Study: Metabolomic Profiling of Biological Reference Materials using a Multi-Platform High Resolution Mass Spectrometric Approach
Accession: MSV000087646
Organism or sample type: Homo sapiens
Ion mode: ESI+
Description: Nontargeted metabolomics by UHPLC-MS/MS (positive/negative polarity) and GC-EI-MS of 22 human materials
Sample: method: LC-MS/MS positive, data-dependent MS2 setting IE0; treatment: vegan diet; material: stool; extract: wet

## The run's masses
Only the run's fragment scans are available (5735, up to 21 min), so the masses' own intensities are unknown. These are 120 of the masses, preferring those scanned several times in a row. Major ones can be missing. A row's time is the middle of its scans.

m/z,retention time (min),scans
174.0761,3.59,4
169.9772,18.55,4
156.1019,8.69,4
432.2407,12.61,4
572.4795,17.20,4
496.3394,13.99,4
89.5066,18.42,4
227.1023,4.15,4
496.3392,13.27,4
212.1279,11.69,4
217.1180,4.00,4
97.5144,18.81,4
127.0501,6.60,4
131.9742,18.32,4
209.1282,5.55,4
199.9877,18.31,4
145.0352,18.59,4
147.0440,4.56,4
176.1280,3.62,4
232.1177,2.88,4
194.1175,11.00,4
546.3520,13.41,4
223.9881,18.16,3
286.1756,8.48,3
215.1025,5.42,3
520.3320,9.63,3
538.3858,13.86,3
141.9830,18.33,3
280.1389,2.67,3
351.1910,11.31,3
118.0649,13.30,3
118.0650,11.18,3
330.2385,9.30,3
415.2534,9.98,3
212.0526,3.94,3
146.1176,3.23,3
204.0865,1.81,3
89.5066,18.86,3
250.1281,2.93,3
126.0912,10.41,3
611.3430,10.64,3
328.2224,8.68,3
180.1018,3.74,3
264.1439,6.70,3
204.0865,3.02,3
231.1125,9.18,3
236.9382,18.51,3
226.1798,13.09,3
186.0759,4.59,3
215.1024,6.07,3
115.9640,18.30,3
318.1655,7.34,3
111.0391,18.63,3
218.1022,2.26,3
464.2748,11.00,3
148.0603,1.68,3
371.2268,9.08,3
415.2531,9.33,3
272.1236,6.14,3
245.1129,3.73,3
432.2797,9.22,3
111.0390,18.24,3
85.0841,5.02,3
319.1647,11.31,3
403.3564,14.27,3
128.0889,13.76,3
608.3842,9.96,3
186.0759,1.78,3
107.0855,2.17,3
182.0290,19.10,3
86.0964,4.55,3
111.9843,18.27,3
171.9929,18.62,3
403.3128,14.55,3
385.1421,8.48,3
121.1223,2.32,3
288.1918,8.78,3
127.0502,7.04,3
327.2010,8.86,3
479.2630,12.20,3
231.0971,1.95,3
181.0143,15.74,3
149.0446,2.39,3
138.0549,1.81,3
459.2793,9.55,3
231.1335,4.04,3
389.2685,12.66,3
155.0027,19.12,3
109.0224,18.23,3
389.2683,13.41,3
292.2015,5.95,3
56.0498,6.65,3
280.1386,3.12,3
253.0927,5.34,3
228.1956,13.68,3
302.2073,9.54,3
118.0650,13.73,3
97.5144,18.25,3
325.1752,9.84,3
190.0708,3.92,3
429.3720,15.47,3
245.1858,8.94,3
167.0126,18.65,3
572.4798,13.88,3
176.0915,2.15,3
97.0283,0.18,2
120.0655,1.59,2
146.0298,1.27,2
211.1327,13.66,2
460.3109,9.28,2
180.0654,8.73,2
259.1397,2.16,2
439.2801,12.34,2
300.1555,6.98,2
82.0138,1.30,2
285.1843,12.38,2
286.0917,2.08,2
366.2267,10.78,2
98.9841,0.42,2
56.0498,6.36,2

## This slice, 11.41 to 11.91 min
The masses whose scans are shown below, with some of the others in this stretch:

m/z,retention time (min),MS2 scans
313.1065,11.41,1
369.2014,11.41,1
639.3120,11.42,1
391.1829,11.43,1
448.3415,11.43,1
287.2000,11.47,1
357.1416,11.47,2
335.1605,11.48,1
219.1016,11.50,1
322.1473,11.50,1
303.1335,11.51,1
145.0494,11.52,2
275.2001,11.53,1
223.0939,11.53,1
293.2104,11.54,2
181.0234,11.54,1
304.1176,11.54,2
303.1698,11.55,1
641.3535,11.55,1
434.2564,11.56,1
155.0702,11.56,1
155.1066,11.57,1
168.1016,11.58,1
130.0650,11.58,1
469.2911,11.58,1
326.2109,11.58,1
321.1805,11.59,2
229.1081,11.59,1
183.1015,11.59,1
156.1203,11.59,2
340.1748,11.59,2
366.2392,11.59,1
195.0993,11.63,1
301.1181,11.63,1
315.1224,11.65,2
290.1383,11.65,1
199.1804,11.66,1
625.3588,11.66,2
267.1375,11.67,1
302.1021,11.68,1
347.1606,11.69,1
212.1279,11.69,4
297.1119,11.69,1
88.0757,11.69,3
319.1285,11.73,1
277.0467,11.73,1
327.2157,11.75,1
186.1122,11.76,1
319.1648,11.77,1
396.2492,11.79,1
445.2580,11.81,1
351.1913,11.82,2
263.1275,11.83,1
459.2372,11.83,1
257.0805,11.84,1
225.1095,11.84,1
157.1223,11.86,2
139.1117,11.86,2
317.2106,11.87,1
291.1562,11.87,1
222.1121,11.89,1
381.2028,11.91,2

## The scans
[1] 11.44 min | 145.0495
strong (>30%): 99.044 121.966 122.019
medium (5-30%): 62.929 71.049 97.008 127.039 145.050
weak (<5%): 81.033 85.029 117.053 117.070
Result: Ion formula C6H9O4+; adduct and structure open. Some main peaks are unassigned, so the spectrum may be mixed.

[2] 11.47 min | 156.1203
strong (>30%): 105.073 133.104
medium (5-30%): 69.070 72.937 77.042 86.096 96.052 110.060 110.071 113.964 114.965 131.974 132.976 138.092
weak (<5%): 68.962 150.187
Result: Unknown.

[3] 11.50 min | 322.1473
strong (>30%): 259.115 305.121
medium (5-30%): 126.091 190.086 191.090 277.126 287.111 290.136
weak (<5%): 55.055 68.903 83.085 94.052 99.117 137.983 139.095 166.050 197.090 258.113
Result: Mass differences fit NH3 to 305.121, H2O + NH3 to 287.111. Tentative formulas, best first: C17H24NO3S+ 0.64. Top candidate: [M+H]+ of C17H23NO3S. Under C17H24NO3S+: fragments: 305.121 C17H21O3S+, 287.111 C17H19O2S+, 277.126 C16H21O2S+, 259.115 C16H19OS+, 258.113 C15H16NO3+, 190.086 C11H12NO2+, 166.050 C8H8NO3+, 126.091 C7H12NO+, 83.085 C6H11+.

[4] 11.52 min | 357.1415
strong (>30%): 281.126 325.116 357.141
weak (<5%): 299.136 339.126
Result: Likely formula C17H22N2O5 ([M+Na]+, ion C17H22N2NaO5+).
Peaks: 357.141 precursor; 325.116 C16H18N2NaO4+ loss of CH4O; 299.136 C15H20N2NaO3+ loss of C2H2O2; 281.126 C15H18N2NaO2+ loss of C2H4O3

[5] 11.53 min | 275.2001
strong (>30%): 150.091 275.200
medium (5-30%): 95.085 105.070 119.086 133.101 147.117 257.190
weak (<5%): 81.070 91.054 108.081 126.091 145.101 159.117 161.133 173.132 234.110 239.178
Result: Ion formula probably C18H27O2+.
Peaks: 275.200 precursor; 257.190 C18H25O+ loss of H2O; 239.178 C18H23+ loss of 2 H2O; 173.132 C13H17+ loss of C5H10O2; 161.133 C12H17+ loss of C6H10O2; 159.117 C12H15+ loss of C6H12O2; 147.117 C11H15+ loss of C7H12O2; 145.101 C11H13+ loss of C7H14O2; 133.101 C10H13+ loss of C8H14O2; 119.086 C9H11+ loss of C9H16O2; 105.070 C8H9+ loss of C10H18O2; 95.085 C7H11+ loss of C11H16O2; 91.054 C7H7+ loss of C11H20O2; 81.070 C6H9+ loss of C12H18O2

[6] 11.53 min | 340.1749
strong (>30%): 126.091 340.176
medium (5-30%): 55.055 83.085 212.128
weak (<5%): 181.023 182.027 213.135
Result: Tentative formulas, best first: C17H26NO6+ 0.81. Under C17H26NO6+: fragment formulas: 212.128 C11H18NO3+, 83.085 C6H11+, 55.055 C4H7+.

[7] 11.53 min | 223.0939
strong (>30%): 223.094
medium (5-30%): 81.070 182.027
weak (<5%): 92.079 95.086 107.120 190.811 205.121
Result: Ion formula probably C10H16NaO4+. This scan alone may not settle the call.

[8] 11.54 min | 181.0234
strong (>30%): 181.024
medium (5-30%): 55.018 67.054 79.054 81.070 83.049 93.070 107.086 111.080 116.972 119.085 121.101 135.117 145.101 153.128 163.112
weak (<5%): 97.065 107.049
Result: Low-mass fragments fit 55.018 C3H3O+.

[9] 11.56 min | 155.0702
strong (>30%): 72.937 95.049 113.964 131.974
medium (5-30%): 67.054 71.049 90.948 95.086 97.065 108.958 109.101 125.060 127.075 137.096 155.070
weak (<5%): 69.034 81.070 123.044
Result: Ion formula C8H11O3+; adduct and structure open. Some main peaks are unassigned, so the spectrum may be mixed.

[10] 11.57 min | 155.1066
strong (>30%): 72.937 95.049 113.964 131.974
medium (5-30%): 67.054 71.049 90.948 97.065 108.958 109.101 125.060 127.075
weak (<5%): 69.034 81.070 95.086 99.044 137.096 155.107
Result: Likely formula C9H14O2 ([M+H]+, ion C9H15O2+). Some main peaks are unassigned, so the spectrum may be mixed.

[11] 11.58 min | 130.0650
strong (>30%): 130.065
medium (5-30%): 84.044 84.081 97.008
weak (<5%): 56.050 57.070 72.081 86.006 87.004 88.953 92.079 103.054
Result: Ion formula probably C9H8N+. May be an in-source fragment.

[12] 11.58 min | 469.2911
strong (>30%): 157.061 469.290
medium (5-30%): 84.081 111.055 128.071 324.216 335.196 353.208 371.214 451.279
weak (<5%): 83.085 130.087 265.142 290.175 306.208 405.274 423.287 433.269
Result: Low-mass fragments fit 157.061 C6H9N2O3+, 130.087 C6H12NO2+, 128.071 C6H10NO2+, 111.055 C5H7N2O+, 84.081 C5H10N+.

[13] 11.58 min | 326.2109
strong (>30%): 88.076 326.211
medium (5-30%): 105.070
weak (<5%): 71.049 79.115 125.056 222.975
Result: Likely formula C21H27NO2 ([M+H]+, ion C21H28NO2+).
Possible structures for C21H27NO2 [M+H]+ (probability): c1ccc(OCc2ccc(CCCCN3CCOCC3)cc2)cc1 (11%); 4-[3-[4-(2-phenylethoxy)phenyl]propyl]morpholine, c1ccc(CCOc2ccc(CCCN3CCOCC3)cc2)cc1 (8%); 4-[3-[4-[(4-methylphenyl)methoxy]phenyl]propyl]morpholine, Cc1ccc(COc2ccc(CCCN3CCOCC3)cc2)cc1 (7%); 4-[2-methyl-3-[4-(phenoxymethyl)phenyl]propyl]morpholine, CC(Cc1ccc(COc2ccccc2)cc1)CN1CCOCC1 (5%); 4-[3-[3-(2-phenylethoxy)phenyl]propyl]morpholine, c1ccc(CCOc2cccc(CCCN3CCOCC3)c2)cc1 (5%); none of these (64%)
Peaks: 326.211 precursor; 105.070 C8H9+; 88.076 C4H10NO+

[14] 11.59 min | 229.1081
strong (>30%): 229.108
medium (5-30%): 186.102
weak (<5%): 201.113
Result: Likely formula C12H12N4O ([M+H]+, ion C12H13N4O+).
Possible structures for C12H12N4O [M+H]+ (probability): CC1(C)CC2(C)OC(=N)C1(C#N)C2(C#N)C#N (39%); none of these (61%)
Peaks: 229.108 precursor; 201.113 C11H13N4+ loss of CO; 186.102 C11H12N3+ loss of HNCO

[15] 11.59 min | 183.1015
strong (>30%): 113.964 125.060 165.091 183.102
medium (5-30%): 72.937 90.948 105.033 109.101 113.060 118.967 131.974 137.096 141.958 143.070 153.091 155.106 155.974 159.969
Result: Likely formula C10H14O3 ([M+H]+, ion C10H15O3+).
Peaks: 183.102 precursor; 165.091 C10H13O2+ loss of H2O; 155.106 C9H15O2+ loss of CO; 153.091 C9H13O2+ loss of CH2O; 143.070 C7H11O3+ loss of C3H4; 137.096 C9H13O+ loss of CH2O2; 125.060 C7H9O2+ loss of C3H6O; 113.060 C6H9O2+ loss of C4H6O; 109.101 C8H13+ loss of C2H2O3; 105.033 C7H5O+

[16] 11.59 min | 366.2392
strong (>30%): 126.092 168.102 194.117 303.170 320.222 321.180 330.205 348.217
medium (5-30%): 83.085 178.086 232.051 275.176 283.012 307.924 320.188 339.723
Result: Mass differences fit C3H9NO2 to 275.176. Low-mass fragments fit 126.092 C7H12NO+, 83.085 C6H11+. Tentative formulas, best first: C19H32N3O4+ 0.15.

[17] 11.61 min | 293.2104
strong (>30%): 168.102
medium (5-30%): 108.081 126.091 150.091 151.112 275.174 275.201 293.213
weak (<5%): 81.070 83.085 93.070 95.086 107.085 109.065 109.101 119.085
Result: Ion formula C18H29O3+; adduct and structure open. Some main peaks are unassigned, so the spectrum may be mixed.

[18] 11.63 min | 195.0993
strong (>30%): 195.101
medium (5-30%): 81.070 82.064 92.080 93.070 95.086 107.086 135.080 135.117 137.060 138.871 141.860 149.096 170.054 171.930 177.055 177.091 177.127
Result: Low-mass fragments fit 149.096 C10H13O+, 137.060 C8H9O2+, 135.080 C9H11O+, 95.086 C7H11+, 81.070 C6H9+.

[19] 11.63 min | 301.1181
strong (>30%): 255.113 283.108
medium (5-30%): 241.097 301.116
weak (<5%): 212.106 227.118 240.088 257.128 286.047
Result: Likely formula C16H16N2O4 ([M+H]+, ion C16H17N2O4+).
Possible structures for C16H16N2O4 [M+H]+ (probability): C=CC1=C(C)C(=CC2=C(C)C(=CCC(=O)O)C(=O)N2)NC1=O (in silico) (5%); C=CC1=C(C)C(=O)NC1=CC1=C(C)C(=CCC(=O)O)C(=O)N1 (in silico) (5%); none of these (90%)
Peaks: 301.116 precursor; 283.108 C16H15N2O3+ loss of H2O; 255.113 C15H15N2O2+ loss of CH2O2; 241.097 C14H13N2O2+ loss of C2H4O2; 227.118 C14H15N2O+ loss of C2H2O3

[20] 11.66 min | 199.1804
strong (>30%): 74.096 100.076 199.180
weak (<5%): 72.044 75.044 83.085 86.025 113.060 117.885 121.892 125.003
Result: Likely formula C11H22N2O ([M+H]+, ion C11H23N2O+).
Possible structures for C11H22N2O [M+H]+ (probability): 3-cyclohexyl-1,1-diethylurea, CCN(CC)C(=O)NC1CCCCC1 (20%); none of these (80%)
Peaks: 199.180 precursor; 100.076 C5H10NO+ loss of C6H13N; 74.096 C4H12N+ loss of C7H11NO

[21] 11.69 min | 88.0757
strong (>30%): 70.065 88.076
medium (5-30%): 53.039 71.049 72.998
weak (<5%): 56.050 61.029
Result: Likely formula C4H9NO ([M+H]+, ion C4H10NO+).
Possible structures for C4H9NO [M+H]+ (probability): 3-iminobutan-2-ol, CC(=N)C(C)O (10%); 4-iminobutan-2-ol, CC(O)CC=N (8%); 4-iminobutan-1-ol, N=CCCCO (5%); none of these (77%)
Peaks: 88.076 precursor; 71.049 C4H7O+ loss of NH3; 70.065 C4H8N+ loss of H2O; 53.039 C4H5+ loss of H2O + NH3

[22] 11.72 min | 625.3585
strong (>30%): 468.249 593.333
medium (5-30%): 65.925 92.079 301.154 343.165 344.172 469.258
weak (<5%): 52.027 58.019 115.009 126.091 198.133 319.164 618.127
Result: Likely formula C34H48N4O7 ([M+H]+, ion C34H49N4O7+).
Peaks: 593.333 C33H45N4O6+ loss of CH4O; 469.258 C28H37O6+ loss of C6H12N4O; 468.249 C26H34N3O5+ loss of C8H15NO2; 344.172 C19H24N2O4+•; 343.165 C19H23N2O4+; 319.164 C17H23N2O4+; 301.154 C17H21N2O3+; 126.091 C7H12NO+

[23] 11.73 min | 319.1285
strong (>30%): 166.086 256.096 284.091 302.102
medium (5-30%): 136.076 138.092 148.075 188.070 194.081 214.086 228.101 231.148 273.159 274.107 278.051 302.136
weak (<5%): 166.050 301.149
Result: Ion formula C16H19N2O5+; adduct and structure open.
Peaks: 302.102 C16H16NO5+ loss of NH3; 284.091 C16H14NO4+ loss of H2O + NH3; 274.107 C15H16NO4+ loss of CH3NO; 256.096 C15H14NO3+ loss of CH5NO2; 231.148 C14H19N2O+ loss of C2O4; 228.101 C14H14NO2+ loss of C2H5NO3; 214.086 C13H12NO2+ loss of C3H7NO3; 194.081 C10H12NO3+ loss of C6H7NO2; 188.070 C11H10NO2+ loss of C5H9NO3; 166.086 C9H12NO2+ loss of C7H7NO3; 166.050 C8H8NO3+ loss of C8H11NO2; 148.075 C9H10NO+ loss of C7H9NO4; 138.092 C8H12NO+ loss of C8H7NO4; 136.076 C8H10NO+ loss of C8H9NO4

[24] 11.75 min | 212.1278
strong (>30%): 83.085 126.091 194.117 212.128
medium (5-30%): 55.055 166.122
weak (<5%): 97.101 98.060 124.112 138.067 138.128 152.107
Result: Likely formula C11H17NO3 ([M+H]+, ion C11H18NO3+).
Peaks: 212.128 precursor; 194.117 C11H16NO2+ loss of H2O; 166.122 C10H16NO+ loss of CH2O2; 152.107 C9H14NO+ loss of C2H4O2; 138.128 C9H16N+ loss of C2H2O3; 126.091 C7H12NO+ loss of C4H6O2; 98.060 C5H8NO+ loss of C6H10O2; 83.085 C6H11+ loss of C5H7NO3; 55.055 C4H7+ loss of C7H11NO3

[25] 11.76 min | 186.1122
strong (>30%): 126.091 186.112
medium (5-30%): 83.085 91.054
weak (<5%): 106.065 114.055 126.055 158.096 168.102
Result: Ion formula C9H16NO3+; adduct and structure open.
Peaks: 186.112 precursor; 126.091 C7H12NO+ loss of C2H4O2; 126.055 C6H8NO2+ loss of C3H8O; 91.054 C7H7+; 83.085 C6H11+ loss of C3H5NO3

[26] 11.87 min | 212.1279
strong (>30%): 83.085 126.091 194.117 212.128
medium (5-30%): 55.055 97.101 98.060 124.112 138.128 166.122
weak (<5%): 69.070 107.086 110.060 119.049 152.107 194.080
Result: Likely formula C11H17NO3 ([M+H]+, ion C11H18NO3+).
Peaks: 212.128 precursor; 194.117 C11H16NO2+ loss of H2O; 166.122 C10H16NO+ loss of CH2O2; 152.107 C9H14NO+ loss of C2H4O2; 138.128 C9H16N+ loss of C2H2O3; 126.091 C7H12NO+ loss of C4H6O2; 124.112 C8H14N+ loss of C3H4O3; 119.049 C8H7O+; 98.060 C5H8NO+ loss of C6H10O2; 97.101 C7H13+ loss of C4H5NO3; 83.085 C6H11+ loss of C5H7NO3; 55.055 C4H7+ loss of C7H11NO3

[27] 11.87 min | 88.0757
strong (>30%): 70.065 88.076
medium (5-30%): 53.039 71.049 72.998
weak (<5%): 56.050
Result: Likely formula C4H9NO ([M+H]+, ion C4H10NO+).
Possible structures for C4H9NO [M+H]+ (probability): 3-iminobutan-2-ol, CC(=N)C(C)O (10%); 4-iminobutan-2-ol, CC(O)CC=N (8%); 4-iminobutan-1-ol, N=CCCCO (5%); none of these (77%)
Peaks: 88.076 precursor; 71.049 C4H7O+ loss of NH3; 70.065 C4H8N+ loss of H2O; 53.039 C4H5+ loss of H2O + NH3

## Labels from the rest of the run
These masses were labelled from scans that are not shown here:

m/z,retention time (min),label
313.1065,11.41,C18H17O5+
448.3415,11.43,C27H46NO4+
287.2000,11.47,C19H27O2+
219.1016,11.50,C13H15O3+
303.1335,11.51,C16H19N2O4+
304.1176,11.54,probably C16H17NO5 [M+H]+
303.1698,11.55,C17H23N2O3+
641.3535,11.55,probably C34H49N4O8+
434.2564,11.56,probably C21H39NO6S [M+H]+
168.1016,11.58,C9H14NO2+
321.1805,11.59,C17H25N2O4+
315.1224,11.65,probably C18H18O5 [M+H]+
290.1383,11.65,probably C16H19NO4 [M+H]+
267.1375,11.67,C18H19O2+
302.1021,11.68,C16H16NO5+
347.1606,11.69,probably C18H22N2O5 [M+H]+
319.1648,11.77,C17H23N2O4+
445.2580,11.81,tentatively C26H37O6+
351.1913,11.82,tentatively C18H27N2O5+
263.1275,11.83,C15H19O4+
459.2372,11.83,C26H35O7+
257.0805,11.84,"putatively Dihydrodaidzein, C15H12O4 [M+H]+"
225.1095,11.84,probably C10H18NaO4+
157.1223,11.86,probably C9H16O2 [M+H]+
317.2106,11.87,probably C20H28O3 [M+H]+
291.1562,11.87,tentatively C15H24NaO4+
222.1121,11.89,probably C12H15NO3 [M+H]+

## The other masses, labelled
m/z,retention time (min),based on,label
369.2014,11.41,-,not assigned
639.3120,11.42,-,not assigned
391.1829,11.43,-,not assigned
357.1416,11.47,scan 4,probably C17H22N2O5 [M+Na]+
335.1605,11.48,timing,probably [M+H]+ of the molecule that gives 357.1416 (C17H22N2O5)
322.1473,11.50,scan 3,not assigned
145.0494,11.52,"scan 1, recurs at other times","probably C6H9O4+ (the spectrum may be mixed) (perhaps background, or a peak's tail)"
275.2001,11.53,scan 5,tentatively C18H27O2+
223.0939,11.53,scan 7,tentatively C10H16NaO4+
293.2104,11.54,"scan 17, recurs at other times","probably C18H29O3+ (the spectrum may be mixed) (perhaps background, or a peak's tail)"
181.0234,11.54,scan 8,not assigned
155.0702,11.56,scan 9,probably C8H11O3+ (the spectrum may be mixed)
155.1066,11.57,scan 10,probably C9H14O2 [M+H]+ (the spectrum may be mixed)
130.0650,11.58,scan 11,tentatively C9H8N+
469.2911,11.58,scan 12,not assigned
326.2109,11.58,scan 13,probably C21H27NO2 [M+H]+
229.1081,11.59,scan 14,probably C12H12N4O [M+H]+
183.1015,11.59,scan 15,probably C10H14O3 [M+H]+
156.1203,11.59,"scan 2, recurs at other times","not assigned (perhaps background, or a peak's tail)"
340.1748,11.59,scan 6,not assigned
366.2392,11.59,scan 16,not assigned
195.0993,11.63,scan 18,not assigned
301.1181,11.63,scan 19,probably C16H16N2O4 [M+H]+
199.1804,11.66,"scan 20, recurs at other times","probably C11H22N2O [M+H]+ (perhaps background, or a peak's tail)"
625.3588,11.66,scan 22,probably C34H48N4O7 [M+H]+
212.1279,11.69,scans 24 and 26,probably C11H17NO3 [M+H]+
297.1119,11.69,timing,probably [M+H-H2O]+ of the molecule that gives 315.1224 (C18H18O5)
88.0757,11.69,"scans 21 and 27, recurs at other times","probably C4H9NO [M+H]+ (perhaps background, or a peak's tail)"
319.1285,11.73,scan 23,C16H19N2O5+
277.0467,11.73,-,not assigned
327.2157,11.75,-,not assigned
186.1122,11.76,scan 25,C9H16NO3+
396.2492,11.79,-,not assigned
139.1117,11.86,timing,probably [M+H-H2O]+ of the molecule that gives 157.1223 (C9H16O2)
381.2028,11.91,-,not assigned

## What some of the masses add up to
- At 11.47 min, 2 masses probably come from one molecule, C17H22N2O5: 357.1416 [M+Na]+ and 335.1605 [M+H]+.
- At 11.65 min, 2 masses probably come from one molecule, C18H18O5: 315.1224 [M+H]+ and 297.1119 [M+H-H2O]+.
- At 11.86 min, 2 masses probably come from one molecule, C9H16O2: 157.1223 [M+H]+ and 139.1117 [M+H-H2O]+.